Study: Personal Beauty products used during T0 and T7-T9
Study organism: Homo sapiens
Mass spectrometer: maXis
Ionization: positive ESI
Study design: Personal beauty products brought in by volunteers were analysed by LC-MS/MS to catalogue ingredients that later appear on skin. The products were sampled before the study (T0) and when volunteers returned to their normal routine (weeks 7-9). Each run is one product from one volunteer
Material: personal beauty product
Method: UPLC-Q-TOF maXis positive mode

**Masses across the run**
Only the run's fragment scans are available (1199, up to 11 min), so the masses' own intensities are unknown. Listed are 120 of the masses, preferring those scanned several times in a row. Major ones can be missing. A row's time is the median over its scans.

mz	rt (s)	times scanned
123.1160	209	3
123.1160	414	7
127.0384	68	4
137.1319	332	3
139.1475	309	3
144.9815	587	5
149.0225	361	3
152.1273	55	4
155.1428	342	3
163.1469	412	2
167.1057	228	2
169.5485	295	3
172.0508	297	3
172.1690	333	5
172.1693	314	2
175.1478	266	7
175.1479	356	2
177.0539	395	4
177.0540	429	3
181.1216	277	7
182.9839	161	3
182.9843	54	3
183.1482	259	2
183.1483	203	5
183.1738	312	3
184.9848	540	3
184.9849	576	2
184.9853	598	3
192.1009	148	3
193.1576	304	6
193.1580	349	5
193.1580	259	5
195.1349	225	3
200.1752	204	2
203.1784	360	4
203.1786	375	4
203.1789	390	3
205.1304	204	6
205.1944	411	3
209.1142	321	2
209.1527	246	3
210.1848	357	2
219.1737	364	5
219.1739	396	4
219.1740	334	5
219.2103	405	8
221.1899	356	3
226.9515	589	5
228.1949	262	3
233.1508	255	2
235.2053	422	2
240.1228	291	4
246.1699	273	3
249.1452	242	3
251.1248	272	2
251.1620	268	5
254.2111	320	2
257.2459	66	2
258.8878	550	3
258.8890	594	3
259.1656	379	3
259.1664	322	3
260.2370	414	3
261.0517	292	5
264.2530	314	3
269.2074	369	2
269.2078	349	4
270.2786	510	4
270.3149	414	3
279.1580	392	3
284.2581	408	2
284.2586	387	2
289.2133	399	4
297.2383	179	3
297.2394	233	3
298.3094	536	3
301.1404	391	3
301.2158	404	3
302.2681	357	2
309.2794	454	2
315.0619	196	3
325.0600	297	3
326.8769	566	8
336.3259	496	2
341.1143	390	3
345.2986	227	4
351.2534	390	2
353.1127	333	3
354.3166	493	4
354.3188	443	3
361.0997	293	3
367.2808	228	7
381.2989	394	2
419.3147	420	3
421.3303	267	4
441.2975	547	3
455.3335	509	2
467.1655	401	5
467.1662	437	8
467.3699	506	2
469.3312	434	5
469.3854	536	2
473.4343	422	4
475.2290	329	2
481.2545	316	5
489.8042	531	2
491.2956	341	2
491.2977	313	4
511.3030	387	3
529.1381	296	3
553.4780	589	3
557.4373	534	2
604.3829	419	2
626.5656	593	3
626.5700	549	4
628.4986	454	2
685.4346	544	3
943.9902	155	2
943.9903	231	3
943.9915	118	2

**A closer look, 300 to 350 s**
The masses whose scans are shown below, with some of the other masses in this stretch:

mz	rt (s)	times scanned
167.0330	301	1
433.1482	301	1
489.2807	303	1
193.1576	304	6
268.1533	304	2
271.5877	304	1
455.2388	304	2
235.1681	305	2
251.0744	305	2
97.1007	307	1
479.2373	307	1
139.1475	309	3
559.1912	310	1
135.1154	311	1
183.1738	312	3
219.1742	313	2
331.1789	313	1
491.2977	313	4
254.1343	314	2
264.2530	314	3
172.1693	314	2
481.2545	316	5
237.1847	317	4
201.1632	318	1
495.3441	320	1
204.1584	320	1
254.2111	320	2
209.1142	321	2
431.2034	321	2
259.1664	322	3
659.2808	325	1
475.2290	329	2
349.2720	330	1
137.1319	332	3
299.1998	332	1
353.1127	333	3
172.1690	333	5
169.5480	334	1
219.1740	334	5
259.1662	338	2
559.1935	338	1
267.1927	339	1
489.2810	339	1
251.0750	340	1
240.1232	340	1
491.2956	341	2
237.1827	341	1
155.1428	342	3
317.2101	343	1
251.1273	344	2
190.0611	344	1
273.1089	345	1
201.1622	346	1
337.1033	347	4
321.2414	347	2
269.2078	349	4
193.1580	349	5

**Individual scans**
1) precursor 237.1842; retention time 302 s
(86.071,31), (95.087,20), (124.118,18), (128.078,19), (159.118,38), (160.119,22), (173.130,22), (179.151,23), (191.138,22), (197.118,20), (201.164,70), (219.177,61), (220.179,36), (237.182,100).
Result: Tentative composition C15H25O2+. Some main peaks are unassigned, so the spectrum may be mixed.

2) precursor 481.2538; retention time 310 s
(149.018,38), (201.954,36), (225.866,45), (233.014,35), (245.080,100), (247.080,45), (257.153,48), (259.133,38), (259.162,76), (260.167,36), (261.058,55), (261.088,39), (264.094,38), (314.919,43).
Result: Tentative composition C22H38N2NaO8+. Another ion of the same compound would help confirm this. Confidence 0.60.

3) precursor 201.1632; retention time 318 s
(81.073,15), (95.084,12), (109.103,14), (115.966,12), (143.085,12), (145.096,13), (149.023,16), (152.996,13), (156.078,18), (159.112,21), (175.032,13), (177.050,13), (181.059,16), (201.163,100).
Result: Tentative composition C15H21+. Possibly formed in the source. Some main peaks are unassigned, so the spectrum may be mixed.

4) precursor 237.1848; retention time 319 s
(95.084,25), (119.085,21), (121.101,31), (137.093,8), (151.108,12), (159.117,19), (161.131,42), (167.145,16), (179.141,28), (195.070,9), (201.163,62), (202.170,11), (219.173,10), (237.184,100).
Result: Ion formula C15H25O2+; adduct and structure open. Confidence 1.00.

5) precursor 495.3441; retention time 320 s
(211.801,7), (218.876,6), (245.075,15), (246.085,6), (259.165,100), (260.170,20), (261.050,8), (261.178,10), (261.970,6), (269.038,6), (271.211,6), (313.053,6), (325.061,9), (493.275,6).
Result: Tentative composition C30H48NaO4+. Confidence 0.60.

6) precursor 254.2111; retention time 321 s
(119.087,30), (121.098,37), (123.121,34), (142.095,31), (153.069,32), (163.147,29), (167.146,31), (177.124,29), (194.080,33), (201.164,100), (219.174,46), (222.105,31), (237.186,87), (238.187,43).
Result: Tentative composition C15H28NO2+. Some main peaks are unassigned, so the spectrum may be mixed.

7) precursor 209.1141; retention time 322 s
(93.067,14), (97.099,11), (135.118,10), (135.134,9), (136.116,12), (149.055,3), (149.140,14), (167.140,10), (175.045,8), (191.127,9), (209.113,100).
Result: Tentative composition C10H18NaO3+. Another ion of the same compound would help confirm this.

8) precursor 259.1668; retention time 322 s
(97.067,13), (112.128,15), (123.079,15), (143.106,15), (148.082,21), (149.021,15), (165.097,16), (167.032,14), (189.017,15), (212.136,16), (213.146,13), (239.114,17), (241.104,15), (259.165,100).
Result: Tentative composition C15H24NaO2+. Another ion of the same compound would help confirm this. Some main peaks are unassigned, so the spectrum may be mixed.

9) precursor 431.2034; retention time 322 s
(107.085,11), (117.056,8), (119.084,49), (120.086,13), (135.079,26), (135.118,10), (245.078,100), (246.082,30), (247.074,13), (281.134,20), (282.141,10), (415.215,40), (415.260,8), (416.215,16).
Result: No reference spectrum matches. No formula scored well. Small ions: 135.118 C10H15+.

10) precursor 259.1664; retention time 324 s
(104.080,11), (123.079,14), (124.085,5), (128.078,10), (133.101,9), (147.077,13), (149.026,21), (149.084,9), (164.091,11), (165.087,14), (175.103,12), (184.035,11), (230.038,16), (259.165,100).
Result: Tentative composition C15H24NaO2+. Another ion of the same compound would help confirm this.

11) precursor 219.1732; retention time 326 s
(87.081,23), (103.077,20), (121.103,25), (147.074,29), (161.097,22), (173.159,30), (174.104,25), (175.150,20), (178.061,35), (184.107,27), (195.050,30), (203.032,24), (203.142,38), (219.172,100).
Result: Ion formula C15H23O+; adduct and structure open. This scan alone may not settle the call. Some main peaks are unassigned, so the spectrum may be mixed.

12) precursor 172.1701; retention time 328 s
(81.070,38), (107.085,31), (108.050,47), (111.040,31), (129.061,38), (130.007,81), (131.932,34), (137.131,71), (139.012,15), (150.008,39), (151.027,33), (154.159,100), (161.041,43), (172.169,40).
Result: Ion C10H22NO+, likely [M+H]+ of C10H21NO; structure open. Some main peaks are unassigned, so the spectrum may be mixed.

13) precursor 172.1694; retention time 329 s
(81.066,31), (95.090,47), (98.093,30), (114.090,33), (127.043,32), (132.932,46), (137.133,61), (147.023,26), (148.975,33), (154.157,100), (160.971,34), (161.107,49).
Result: Ion C10H22NO+, likely [M+H]+ of C10H21NO; structure open. Some main peaks are unassigned, so the spectrum may be mixed.

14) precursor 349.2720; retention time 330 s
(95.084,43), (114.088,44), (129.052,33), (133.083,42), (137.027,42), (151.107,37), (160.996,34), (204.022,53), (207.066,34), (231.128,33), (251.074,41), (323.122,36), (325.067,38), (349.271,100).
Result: Tentative composition C20H38NaO3+. Another ion of the same compound would help confirm this. Some main peaks are unassigned, so the spectrum may be mixed.

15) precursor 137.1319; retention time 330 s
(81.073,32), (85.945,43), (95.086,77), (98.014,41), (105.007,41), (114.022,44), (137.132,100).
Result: Tentative composition C10H17+.

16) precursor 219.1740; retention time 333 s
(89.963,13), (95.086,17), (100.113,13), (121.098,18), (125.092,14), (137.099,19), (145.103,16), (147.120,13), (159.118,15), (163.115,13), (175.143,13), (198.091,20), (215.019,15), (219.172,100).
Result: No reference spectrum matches. No formula scored well. Small ions: 95.086 C7H11+.

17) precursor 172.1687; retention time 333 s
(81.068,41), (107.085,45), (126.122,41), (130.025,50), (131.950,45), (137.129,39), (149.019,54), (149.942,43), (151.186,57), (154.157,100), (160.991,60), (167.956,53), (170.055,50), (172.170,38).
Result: Ion formula C10H22NO+; adduct and structure open. This scan alone may not settle the call. Some main peaks are unassigned, so the spectrum may be mixed.

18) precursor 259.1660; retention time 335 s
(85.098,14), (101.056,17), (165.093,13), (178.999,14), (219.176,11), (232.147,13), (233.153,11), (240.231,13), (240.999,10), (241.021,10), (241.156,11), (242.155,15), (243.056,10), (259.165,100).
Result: Tentative composition C15H24NaO2+. Another ion of the same compound would help confirm this.

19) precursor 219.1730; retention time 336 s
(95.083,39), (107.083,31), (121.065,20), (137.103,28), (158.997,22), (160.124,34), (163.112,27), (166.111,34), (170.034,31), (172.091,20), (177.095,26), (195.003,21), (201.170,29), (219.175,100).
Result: Tentative composition C15H23O+. This scan alone may not settle the call. Some main peaks are unassigned, so the spectrum may be mixed.

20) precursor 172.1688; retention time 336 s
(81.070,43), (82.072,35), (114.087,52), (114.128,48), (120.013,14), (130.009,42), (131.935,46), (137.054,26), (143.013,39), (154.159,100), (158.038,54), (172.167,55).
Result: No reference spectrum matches. No formula scored well. Losses from the precursor: H2O to 154.159. Small ions: 154.159 C10H20N+, 114.128 C7H16N+.

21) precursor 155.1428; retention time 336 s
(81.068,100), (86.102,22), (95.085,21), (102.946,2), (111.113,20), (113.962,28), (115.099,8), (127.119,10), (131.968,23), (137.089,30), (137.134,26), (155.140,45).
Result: Ion formula C10H19O+; adduct and structure open. Some main peaks are unassigned, so the spectrum may be mixed.

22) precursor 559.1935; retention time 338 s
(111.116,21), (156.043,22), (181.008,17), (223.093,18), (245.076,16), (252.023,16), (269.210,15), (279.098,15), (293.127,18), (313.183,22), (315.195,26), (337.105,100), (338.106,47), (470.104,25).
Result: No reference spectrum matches. No formula scored well. Small ions: 111.116 C8H15+.

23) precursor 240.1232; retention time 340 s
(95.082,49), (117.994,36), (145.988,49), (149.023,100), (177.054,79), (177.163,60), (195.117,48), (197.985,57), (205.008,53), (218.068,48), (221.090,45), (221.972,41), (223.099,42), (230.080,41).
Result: Tentative composition C12H18NO4+. Some main peaks are unassigned, so the spectrum may be mixed.

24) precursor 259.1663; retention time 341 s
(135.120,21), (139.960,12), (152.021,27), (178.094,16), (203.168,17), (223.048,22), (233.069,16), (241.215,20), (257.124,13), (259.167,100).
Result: Tentative composition C15H24NaO2+. Another ion of the same compound would help confirm this.

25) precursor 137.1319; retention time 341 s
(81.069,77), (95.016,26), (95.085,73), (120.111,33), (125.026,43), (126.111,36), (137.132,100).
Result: Tentative composition C10H17+. Confidence 0.88.

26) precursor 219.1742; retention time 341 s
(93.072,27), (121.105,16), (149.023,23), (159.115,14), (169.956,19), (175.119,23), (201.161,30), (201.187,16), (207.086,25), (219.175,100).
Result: Ion formula C15H23O+; adduct and structure open. This scan alone may not settle the call.

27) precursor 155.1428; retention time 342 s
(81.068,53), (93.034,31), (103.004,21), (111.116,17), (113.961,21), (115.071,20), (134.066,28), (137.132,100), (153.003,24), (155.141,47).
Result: Ion C10H19O+, likely [M+H]+ of C10H18O; structure open.

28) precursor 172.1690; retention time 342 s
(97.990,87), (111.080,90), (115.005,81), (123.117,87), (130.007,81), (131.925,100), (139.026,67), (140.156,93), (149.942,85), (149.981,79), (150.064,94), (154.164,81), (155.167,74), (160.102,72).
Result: Tentative composition C10H22NO+. Another ion of the same compound would help confirm this. Some main peaks are unassigned, so the spectrum may be mixed.

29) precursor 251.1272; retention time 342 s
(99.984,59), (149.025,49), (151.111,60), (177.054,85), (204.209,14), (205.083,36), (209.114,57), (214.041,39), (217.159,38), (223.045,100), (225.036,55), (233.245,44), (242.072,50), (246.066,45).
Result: Ion formula C14H19O4+; adduct and structure open. This scan alone may not settle the call. Some main peaks are unassigned, so the spectrum may be mixed.

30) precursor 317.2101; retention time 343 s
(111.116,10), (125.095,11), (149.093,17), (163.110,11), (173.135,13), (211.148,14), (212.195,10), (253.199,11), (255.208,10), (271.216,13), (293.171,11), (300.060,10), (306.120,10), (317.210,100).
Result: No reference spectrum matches. No formula scored well. Small ions: 111.116 C8H15+.

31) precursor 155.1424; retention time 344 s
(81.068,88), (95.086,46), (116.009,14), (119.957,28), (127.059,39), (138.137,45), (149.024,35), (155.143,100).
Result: Ion C10H19O+, likely [M+H]+ of C10H18O; structure open. Some main peaks are unassigned, so the spectrum may be mixed.

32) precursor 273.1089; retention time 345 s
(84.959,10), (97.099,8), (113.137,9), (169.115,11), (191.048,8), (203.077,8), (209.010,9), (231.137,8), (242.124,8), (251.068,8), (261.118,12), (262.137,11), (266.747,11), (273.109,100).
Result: Ion formula C14H18NaO4+; adduct and structure open. Another ion of the same compound would help confirm this.

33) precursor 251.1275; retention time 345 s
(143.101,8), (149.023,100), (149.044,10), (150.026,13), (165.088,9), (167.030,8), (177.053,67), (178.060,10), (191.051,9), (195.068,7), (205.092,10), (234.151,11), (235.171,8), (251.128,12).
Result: Ion C14H19O4+, likely [M+H]+ of C14H18O4; structure open. Some main peaks are unassigned, so the spectrum may be mixed.

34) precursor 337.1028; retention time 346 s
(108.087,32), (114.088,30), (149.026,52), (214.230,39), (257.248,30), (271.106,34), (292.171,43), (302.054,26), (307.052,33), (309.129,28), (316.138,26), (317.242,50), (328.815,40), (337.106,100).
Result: Tentative composition C18H18NaO5+. Another ion of the same compound would help confirm this. Some main peaks are unassigned, so the spectrum may be mixed.

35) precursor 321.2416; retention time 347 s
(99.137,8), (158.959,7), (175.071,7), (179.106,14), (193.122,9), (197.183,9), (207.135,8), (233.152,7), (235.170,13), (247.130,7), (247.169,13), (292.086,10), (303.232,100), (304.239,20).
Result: Ion C20H33O3+, likely [M+H]+ of C20H32O3; structure open. Confidence 0.80.
Structure candidates for C20H32O3 [M+H]+, most likely first:
6-Oxocativic acid, CC1=CC(=O)C2C(C)(C)CCCC2(C)C1CCC(C)CC(=O)O: 0.14
none of these: 0.86

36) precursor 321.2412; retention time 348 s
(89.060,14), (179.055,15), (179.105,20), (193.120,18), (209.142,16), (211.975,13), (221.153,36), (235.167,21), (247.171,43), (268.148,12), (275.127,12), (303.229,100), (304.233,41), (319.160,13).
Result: Tentative composition C20H33O3+. Some main peaks are unassigned, so the spectrum may be mixed.

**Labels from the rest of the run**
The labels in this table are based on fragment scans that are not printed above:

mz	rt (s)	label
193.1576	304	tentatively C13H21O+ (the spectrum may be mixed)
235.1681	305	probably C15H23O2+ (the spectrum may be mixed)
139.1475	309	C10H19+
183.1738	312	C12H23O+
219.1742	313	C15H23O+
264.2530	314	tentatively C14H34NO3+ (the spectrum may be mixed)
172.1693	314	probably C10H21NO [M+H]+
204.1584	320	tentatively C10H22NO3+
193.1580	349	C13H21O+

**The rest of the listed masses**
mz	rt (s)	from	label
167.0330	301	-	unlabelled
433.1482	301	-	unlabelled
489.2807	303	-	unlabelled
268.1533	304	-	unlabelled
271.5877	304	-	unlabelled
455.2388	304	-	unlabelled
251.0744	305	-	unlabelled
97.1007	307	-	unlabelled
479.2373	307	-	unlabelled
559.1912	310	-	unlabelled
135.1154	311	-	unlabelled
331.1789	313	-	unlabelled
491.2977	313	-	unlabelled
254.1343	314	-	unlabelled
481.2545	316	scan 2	tentatively C22H38N2NaO8+
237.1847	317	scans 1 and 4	tentatively C15H25O2+ (the spectrum may be mixed)
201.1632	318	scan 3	tentatively C15H21+ (the spectrum may be mixed)
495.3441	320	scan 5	tentatively C30H48NaO4+
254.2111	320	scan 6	tentatively C15H28NO2+ (the spectrum may be mixed)
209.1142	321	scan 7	tentatively C10H18NaO3+
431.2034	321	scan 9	unlabelled
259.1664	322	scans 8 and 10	tentatively C15H24NaO2+ (the spectrum may be mixed)
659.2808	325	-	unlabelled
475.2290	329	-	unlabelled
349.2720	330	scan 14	tentatively C20H38NaO3+ (the spectrum may be mixed)
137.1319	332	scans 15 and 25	tentatively C10H17+
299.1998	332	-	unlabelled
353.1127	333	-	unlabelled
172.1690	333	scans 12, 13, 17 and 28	probably C10H21NO [M+H]+ (the spectrum may be mixed)
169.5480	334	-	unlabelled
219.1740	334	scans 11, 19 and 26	probably C15H23O+ (the spectrum may be mixed)
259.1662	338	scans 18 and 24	tentatively C15H24NaO2+
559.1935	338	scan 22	unlabelled
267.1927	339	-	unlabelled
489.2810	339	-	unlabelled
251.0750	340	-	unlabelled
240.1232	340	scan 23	tentatively C12H18NO4+ (the spectrum may be mixed)
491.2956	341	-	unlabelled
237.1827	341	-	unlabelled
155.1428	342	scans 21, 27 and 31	probably C10H18O [M+H]+
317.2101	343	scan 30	unlabelled
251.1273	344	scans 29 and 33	probably C14H18O4 [M+H]+ (the spectrum may be mixed)
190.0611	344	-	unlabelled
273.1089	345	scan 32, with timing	probably [M+Na]+ of the molecule that gives 251.1273 (C14H18O4)
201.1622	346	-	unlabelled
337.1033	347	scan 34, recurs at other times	tentatively C18H18NaO5+ (the spectrum may be mixed) (perhaps background, or a peak's tail)
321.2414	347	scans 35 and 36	probably C20H32O3 [M+H]+
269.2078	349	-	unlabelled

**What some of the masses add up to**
- At 344 s, 2 masses probably come from one molecule, C14H18O4: 251.1273 [M+H]+ and 273.1089 [M+Na]+.